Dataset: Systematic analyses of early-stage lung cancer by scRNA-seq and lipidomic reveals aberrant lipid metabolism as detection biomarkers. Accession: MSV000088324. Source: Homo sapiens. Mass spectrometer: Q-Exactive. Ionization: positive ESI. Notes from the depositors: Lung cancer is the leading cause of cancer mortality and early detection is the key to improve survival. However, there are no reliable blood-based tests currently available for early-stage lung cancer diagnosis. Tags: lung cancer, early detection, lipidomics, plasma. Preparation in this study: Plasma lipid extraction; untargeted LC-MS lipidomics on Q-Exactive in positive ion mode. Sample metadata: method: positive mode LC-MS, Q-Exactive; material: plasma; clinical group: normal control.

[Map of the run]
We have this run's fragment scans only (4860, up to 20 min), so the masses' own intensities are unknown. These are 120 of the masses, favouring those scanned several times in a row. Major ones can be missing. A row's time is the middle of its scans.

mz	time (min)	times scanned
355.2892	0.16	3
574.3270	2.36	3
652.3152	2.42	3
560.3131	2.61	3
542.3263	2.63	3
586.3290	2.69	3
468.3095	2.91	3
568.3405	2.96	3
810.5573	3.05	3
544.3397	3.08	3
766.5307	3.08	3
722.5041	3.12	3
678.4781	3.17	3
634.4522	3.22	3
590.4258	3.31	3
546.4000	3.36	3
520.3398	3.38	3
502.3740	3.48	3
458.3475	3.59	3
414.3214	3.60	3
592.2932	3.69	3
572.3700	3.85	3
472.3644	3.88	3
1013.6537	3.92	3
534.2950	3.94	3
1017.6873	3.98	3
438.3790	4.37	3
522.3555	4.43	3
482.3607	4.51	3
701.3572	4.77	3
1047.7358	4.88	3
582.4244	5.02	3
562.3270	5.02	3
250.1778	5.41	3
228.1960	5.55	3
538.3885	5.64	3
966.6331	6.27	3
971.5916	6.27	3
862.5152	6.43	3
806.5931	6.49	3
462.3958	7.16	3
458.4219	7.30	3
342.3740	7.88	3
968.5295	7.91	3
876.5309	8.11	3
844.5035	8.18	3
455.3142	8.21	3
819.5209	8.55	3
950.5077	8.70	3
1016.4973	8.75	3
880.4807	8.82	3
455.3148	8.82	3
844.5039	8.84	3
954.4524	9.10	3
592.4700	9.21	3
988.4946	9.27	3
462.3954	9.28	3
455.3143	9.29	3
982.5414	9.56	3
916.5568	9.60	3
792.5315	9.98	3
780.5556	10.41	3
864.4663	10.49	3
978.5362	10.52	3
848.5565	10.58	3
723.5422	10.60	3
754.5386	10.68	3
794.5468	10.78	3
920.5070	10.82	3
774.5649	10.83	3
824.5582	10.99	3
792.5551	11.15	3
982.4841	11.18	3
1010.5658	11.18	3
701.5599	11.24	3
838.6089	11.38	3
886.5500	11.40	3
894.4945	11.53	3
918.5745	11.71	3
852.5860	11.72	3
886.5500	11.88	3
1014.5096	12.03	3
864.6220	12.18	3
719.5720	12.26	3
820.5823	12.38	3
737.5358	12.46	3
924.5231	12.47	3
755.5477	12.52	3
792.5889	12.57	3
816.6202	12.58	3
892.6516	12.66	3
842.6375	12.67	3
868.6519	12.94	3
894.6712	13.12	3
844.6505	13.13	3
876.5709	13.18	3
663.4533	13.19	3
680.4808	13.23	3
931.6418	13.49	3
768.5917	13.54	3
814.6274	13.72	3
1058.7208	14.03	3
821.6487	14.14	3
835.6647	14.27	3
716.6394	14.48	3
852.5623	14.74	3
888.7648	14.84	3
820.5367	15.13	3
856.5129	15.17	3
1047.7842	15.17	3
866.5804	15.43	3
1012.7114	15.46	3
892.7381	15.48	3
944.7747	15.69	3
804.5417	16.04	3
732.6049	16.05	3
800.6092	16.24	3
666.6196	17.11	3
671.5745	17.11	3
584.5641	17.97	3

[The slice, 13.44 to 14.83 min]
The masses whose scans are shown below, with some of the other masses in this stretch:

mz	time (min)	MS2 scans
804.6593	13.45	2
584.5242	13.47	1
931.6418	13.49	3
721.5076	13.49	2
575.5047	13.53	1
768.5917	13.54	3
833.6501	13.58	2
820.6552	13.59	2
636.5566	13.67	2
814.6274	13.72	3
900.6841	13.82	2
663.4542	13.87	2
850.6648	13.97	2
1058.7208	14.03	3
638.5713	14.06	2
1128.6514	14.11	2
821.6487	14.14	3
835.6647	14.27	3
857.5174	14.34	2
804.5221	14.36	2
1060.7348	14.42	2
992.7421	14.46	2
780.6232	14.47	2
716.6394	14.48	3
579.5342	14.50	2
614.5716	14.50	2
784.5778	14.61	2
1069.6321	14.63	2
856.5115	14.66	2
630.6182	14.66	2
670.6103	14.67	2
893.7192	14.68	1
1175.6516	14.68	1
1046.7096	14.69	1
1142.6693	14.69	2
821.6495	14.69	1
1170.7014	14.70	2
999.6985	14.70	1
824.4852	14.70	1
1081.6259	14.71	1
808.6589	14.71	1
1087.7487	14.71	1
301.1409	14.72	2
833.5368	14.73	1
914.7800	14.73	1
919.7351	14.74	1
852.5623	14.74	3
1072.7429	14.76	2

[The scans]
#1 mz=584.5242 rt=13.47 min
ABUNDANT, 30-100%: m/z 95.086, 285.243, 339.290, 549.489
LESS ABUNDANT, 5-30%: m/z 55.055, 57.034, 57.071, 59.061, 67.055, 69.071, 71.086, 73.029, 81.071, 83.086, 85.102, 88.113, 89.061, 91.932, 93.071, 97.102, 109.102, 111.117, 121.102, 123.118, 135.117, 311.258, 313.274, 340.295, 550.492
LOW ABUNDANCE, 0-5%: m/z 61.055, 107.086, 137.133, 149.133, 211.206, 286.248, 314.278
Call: Ion formula C35H70NO5+; adduct and structure open. Likely class: Glycerolipids.
Annotated peaks: 549.489 C35H65O4+; 339.290 C21H39O3+; 313.274 C19H37O3+; 311.258 C19H35O3+; 285.243 C17H33O3+; 135.117 C10H15+; 123.118 C9H15+; 121.102 C9H13+; 111.117 C8H15+; 109.102 C8H13+; 97.102 C7H13+; 95.086 C7H11+; 93.071 C7H9+; 85.102 C6H13+; 83.086 C6H11+; 81.071 C6H9+; 73.029 C3H5O2+; 71.086 C5H11+; 69.071 C5H9+; 67.055 C5H7+; 57.071 C4H9+; 57.034 C3H5O+; 55.055 C4H7+

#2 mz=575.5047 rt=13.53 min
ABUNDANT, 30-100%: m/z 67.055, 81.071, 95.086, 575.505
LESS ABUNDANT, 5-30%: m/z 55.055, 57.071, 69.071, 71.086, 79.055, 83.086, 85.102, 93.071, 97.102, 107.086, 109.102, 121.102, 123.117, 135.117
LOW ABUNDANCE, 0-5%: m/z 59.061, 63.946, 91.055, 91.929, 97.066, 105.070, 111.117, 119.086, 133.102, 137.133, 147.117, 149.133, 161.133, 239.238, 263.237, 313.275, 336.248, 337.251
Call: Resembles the [M+H-H2O]+ spectrum of DG 34:1 (m/z 577.5190); the precursor differs by -H2. Ion formula C37H67O4+. The scaffold is a hypothesis.
Annotated peaks: 575.505 C37H67O4+ precursor; 263.237 C18H31O+; 239.238 C16H31O+; 161.133 C12H17+; 149.133 C11H17+; 147.117 C11H15+; 137.133 C10H17+; 135.117 C10H15+; 133.102 C10H13+; 123.117 C9H15+; 121.102 C9H13+; 119.086 C9H11+; 111.117 C8H15+; 109.102 C8H13+; 107.086 C8H11+; 105.070 C8H9+; 97.102 C7H13+; 97.066 C6H9O+; 95.086 C7H11+; 93.071 C7H9+; 91.055 C7H7+; 85.102 C6H13+; 83.086 C6H11+; 81.071 C6H9+; 79.055 C6H7+; 71.086 C5H11+; 69.071 C5H9+; 67.055 C5H7+; 57.071 C4H9+; 55.055 C4H7+

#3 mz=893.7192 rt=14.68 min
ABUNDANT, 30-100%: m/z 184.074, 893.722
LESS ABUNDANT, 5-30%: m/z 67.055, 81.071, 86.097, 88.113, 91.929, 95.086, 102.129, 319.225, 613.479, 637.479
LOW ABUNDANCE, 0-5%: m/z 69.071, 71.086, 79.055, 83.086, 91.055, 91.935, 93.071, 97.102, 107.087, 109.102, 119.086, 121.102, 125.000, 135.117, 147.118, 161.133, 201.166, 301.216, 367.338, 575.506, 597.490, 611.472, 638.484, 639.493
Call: Small ions: 121.102 C9H13+, 109.102 C8H13+, 107.087 C8H11+, 102.129 C6H16N+, 97.102 C7H13+, 95.086 C7H11+, 93.071 C7H9+, 91.055 C7H7+, 88.113 C5H14N+, 86.097 C5H12N+, 83.086 C6H11+, 81.071 C6H9+, 79.055 C6H7+, 71.086 C5H11+, 69.071 C5H9+, 67.055 C5H7+.

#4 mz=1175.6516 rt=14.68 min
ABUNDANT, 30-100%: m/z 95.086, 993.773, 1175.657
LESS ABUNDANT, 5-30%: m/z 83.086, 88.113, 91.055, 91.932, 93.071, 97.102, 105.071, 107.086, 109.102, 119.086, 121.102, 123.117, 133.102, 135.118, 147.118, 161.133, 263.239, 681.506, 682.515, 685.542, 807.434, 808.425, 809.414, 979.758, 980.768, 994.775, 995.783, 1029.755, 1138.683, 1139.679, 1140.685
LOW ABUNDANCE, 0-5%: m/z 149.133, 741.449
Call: Neutral losses: HCl to 1139.679. Small ions: 161.133 C12H17+, 149.133 C11H17+, 147.118 C11H15+, 135.118 C10H15+, 123.117 C9H15+, 119.086 C9H11+, 109.102 C8H13+, 105.071 C8H9+, 97.102 C7H13+, 95.086 C7H11+, 93.071 C7H9+, 91.055 C7H7+, 88.113 C5H14N+, 83.086 C6H11+. Commonly read as 91.055 (benzyl or tropylium), though other structures fit.

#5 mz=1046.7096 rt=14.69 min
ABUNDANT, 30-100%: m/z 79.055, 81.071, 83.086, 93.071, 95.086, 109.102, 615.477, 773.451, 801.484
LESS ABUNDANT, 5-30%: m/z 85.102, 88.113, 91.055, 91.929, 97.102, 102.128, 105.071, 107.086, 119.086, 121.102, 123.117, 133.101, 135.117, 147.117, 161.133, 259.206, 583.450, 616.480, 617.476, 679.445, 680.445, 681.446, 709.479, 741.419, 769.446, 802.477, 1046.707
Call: Small ions: 123.117 C9H15+, 121.102 C9H13+, 119.086 C9H11+, 109.102 C8H13+, 107.086 C8H11+, 105.071 C8H9+, 102.128 C6H16N+, 97.102 C7H13+, 95.086 C7H11+, 93.071 C7H9+, 91.055 C7H7+, 88.113 C5H14N+, 85.102 C6H13+, 83.086 C6H11+, 81.071 C6H9+, 79.055 C6H7+. Commonly read as 91.055 (benzyl or tropylium), though other structures fit.

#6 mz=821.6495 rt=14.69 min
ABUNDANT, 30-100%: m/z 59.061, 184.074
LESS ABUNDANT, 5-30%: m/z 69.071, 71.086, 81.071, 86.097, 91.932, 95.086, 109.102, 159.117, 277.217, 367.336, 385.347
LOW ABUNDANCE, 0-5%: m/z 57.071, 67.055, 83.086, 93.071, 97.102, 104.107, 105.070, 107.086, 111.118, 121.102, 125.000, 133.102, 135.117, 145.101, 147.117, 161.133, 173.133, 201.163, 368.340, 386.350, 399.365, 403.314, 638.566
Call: Small ions: 109.102 C8H13+, 95.086 C7H11+, 86.097 C5H12N+, 81.071 C6H9+, 71.086 C5H11+, 69.071 C5H9+, 59.061 C2H7N2+.

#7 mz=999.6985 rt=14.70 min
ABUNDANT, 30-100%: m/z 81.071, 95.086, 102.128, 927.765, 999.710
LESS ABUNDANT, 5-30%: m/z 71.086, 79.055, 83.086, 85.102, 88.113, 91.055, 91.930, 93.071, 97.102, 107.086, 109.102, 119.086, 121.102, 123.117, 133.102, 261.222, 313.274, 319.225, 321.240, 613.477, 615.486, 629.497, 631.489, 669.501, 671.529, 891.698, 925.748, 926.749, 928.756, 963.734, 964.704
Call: Small ions: 133.102 C10H13+, 121.102 C9H13+, 109.102 C8H13+, 107.086 C8H11+, 102.128 C6H16N+, 97.102 C7H13+, 95.086 C7H11+, 93.071 C7H9+, 91.055 C7H7+, 88.113 C5H14N+, 85.102 C6H13+, 83.086 C6H11+, 81.071 C6H9+, 79.055 C6H7+, 71.086 C5H11+. Commonly read as 91.055 (benzyl or tropylium), though other structures fit.

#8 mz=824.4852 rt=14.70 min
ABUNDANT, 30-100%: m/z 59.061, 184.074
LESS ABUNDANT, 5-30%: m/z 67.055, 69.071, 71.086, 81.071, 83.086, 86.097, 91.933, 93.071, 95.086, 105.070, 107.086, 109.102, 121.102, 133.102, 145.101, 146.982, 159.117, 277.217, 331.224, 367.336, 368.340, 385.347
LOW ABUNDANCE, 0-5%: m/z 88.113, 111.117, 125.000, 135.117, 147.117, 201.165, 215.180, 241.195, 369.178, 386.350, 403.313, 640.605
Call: Small ions: 133.102 C10H13+, 121.102 C9H13+, 109.102 C8H13+, 107.086 C8H11+, 105.070 C8H9+, 95.086 C7H11+, 93.071 C7H9+, 86.097 C5H12N+, 83.086 C6H11+, 81.071 C6H9+, 71.086 C5H11+, 69.071 C5H9+, 67.055 C5H7+, 59.061 C2H7N2+.

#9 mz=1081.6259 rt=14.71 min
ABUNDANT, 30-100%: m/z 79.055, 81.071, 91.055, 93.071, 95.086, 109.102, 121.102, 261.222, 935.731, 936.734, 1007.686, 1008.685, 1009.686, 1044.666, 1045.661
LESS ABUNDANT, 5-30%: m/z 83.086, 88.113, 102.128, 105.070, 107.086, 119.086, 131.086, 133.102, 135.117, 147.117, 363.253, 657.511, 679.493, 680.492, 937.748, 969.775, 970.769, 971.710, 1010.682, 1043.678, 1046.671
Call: Neutral losses: HCl to 1045.661. Small ions: 135.117 C10H15+, 133.102 C10H13+, 121.102 C9H13+, 119.086 C9H11+, 109.102 C8H13+, 107.086 C8H11+, 102.128 C6H16N+, 95.086 C7H11+, 93.071 C7H9+, 91.055 C7H7+, 88.113 C5H14N+, 83.086 C6H11+, 81.071 C6H9+, 79.055 C6H7+. Commonly read as 91.055 (benzyl or tropylium), though other structures fit.

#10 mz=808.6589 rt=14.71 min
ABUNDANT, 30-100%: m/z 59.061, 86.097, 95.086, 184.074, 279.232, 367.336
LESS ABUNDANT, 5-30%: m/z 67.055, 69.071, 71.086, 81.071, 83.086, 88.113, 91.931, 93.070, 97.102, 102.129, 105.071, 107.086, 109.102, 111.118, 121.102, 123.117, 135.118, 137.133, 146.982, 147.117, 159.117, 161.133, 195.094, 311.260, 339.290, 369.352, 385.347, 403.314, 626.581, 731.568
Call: Small ions: 161.133 C12H17+, 135.118 C10H15+, 121.102 C9H13+, 111.118 C8H15+, 109.102 C8H13+, 107.086 C8H11+, 105.071 C8H9+, 102.129 C6H16N+, 97.102 C7H13+, 95.086 C7H11+, 93.070 C7H9+, 88.113 C5H14N+, 86.097 C5H12N+, 83.086 C6H11+, 81.071 C6H9+, 71.086 C5H11+, 69.071 C5H9+, 67.055 C5H7+, 59.061 C2H7N2+.

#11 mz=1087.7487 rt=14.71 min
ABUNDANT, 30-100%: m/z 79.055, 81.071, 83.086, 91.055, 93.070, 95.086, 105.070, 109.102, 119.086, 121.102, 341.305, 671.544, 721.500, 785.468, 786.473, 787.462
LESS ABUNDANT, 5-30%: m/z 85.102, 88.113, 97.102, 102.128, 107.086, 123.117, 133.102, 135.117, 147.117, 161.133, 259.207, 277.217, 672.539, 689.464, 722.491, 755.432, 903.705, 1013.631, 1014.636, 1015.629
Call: Small ions: 133.102 C10H13+, 121.102 C9H13+, 109.102 C8H13+, 107.086 C8H11+, 105.070 C8H9+, 102.128 C6H16N+, 97.102 C7H13+, 95.086 C7H11+, 93.070 C7H9+, 91.055 C7H7+, 88.113 C5H14N+, 85.102 C6H13+, 83.086 C6H11+, 81.071 C6H9+, 79.055 C6H7+. Commonly read as 91.055 (benzyl or tropylium), though other structures fit.

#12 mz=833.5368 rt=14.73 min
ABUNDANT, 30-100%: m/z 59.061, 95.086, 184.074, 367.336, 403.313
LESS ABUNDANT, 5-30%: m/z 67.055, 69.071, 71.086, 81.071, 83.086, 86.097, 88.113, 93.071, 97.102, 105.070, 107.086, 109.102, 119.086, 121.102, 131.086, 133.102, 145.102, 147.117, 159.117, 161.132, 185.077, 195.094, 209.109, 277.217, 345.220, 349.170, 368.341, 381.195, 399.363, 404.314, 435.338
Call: Small ions: 119.086 C9H11+, 109.102 C8H13+, 107.086 C8H11+, 105.070 C8H9+, 97.102 C7H13+, 95.086 C7H11+, 93.071 C7H9+, 88.113 C5H14N+, 86.097 C5H12N+, 83.086 C6H11+, 81.071 C6H9+, 71.086 C5H11+, 69.071 C5H9+, 67.055 C5H7+, 59.061 C2H7N2+.

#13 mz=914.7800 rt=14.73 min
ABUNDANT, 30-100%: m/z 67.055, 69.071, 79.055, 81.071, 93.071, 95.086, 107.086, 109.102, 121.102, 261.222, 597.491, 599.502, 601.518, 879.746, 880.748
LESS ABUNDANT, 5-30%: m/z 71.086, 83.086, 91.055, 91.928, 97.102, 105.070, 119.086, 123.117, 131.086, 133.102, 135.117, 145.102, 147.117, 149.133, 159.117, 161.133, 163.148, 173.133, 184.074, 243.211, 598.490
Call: Ion formula C57H104NO7+; adduct and structure open. Likely class: Glycerolipids.
Annotated peaks: 879.746 C57H99O6+; 601.518 C39H69O4+; 599.502 C39H67O4+; 598.490 C38H64NO4+; 597.491 C39H65O4+; 261.222 C18H29O+; 243.211 C18H27+; 173.133 C13H17+; 163.148 C12H19+; 161.133 C12H17+; 159.117 C12H15+; 149.133 C11H17+; 147.117 C11H15+; 145.102 C11H13+; 135.117 C10H15+; 133.102 C10H13+; 131.086 C10H11+; 123.117 C9H15+; 121.102 C9H13+; 119.086 C9H11+; 109.102 C8H13+; 107.086 C8H11+; 105.070 C8H9+; 97.102 C7H13+; 95.086 C7H11+; 93.071 C7H9+; 91.055 C7H7+; 83.086 C6H11+; 81.071 C6H9+; 79.055 C6H7+; 71.086 C5H11+; 69.071 C5H9+; 67.055 C5H7+

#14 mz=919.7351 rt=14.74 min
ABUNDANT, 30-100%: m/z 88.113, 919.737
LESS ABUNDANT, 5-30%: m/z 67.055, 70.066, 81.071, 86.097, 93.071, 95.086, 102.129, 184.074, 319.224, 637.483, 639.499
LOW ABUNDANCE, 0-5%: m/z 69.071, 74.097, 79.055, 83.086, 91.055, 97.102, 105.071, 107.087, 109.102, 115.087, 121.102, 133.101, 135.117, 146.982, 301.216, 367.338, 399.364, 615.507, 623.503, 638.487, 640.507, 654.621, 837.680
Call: Best ion formula, uncertain: C57H100NaO7+. Likely class: Glycerolipids.
Annotated peaks: 919.737 C57H100NaO7+ precursor; 319.224 C18H32NaO3+; 109.102 C8H13+; 107.087 C8H11+; 95.086 C7H11+; 93.071 C7H9+; 81.071 C6H9+; 79.055 C6H7+; 69.071 C5H9+; 67.055 C5H7+

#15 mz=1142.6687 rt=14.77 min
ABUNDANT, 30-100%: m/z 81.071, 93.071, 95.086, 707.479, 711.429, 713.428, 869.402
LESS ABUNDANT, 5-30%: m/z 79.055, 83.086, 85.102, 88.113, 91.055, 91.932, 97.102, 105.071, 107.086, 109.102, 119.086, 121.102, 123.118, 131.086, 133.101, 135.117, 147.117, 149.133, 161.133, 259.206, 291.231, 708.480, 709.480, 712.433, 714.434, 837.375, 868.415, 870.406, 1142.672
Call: Small ions: 123.118 C9H15+, 121.102 C9H13+, 119.086 C9H11+, 109.102 C8H13+, 107.086 C8H11+, 105.071 C8H9+, 97.102 C7H13+, 95.086 C7H11+, 93.071 C7H9+, 91.055 C7H7+, 88.113 C5H14N+, 85.102 C6H13+, 83.086 C6H11+, 81.071 C6H9+, 79.055 C6H7+. Commonly read as 91.055 (benzyl or tropylium), though other structures fit.

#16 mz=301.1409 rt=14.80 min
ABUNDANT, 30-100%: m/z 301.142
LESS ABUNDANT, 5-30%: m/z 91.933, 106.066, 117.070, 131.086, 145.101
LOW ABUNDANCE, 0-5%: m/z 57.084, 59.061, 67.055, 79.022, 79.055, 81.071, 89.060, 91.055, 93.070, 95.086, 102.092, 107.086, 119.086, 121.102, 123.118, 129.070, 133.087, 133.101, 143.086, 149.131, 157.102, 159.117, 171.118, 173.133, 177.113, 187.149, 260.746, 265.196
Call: Best ion formula, uncertain: C16H22NaO4+.
Annotated peaks: 301.142 C16H22NaO4+ precursor; 187.149 C14H19+; 173.133 C13H17+; 171.118 C13H15+; 157.102 C12H13+; 145.101 C11H13+; 143.086 C11H11+; 133.101 C10H13+; 131.086 C10H11+; 129.070 C10H9+; 123.118 C9H15+; 121.102 C9H13+; 119.086 C9H11+; 117.070 C9H9+; 107.086 C8H11+; 95.086 C7H11+; 93.070 C7H9+; 91.055 C7H7+; 81.071 C6H9+; 79.055 C6H7+; 67.055 C5H7+

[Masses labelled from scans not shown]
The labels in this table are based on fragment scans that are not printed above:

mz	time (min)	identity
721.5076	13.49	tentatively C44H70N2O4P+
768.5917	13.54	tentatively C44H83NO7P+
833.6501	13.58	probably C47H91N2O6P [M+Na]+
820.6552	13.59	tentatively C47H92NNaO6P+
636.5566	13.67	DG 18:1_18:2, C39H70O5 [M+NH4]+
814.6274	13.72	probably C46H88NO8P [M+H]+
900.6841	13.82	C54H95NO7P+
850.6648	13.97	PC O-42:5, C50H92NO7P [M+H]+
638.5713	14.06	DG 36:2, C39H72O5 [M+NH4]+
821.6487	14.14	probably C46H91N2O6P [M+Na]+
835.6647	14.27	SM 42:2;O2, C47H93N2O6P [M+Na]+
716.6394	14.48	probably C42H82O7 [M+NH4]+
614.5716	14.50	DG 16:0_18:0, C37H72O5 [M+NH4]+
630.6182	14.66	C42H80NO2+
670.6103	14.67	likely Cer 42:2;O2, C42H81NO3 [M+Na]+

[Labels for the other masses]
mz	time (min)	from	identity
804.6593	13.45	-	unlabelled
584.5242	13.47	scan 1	C35H70NO5+
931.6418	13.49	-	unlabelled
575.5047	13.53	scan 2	C37H67O4+
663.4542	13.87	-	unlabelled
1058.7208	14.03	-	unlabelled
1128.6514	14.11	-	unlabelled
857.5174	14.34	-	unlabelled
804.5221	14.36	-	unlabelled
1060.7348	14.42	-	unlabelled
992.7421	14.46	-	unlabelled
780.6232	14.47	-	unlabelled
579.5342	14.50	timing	probably [M+H-H2O]+ of the molecule that gives 614.5716 (DG 16:0_18:0)
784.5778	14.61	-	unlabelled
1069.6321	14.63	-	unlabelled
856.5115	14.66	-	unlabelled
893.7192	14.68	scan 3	unlabelled
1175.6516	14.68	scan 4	unlabelled
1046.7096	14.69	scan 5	unlabelled
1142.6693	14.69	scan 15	unlabelled
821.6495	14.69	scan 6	unlabelled
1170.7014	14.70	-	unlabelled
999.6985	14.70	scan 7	unlabelled
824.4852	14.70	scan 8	unlabelled
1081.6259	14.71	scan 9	unlabelled
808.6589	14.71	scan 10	unlabelled
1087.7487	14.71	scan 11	unlabelled
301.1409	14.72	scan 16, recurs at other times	tentatively C16H22NaO4+ (perhaps background, or a peak's tail)
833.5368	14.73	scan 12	unlabelled
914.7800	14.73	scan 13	C57H104NO7+
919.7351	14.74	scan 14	tentatively C57H100NaO7+
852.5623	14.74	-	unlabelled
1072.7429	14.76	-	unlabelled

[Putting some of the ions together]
- At 14.50 min, 2 masses probably come from one molecule, DG 16:0_18:0 (C37H72O5): 614.5716 [M+NH4]+ and 579.5342 [M+H-H2O]+.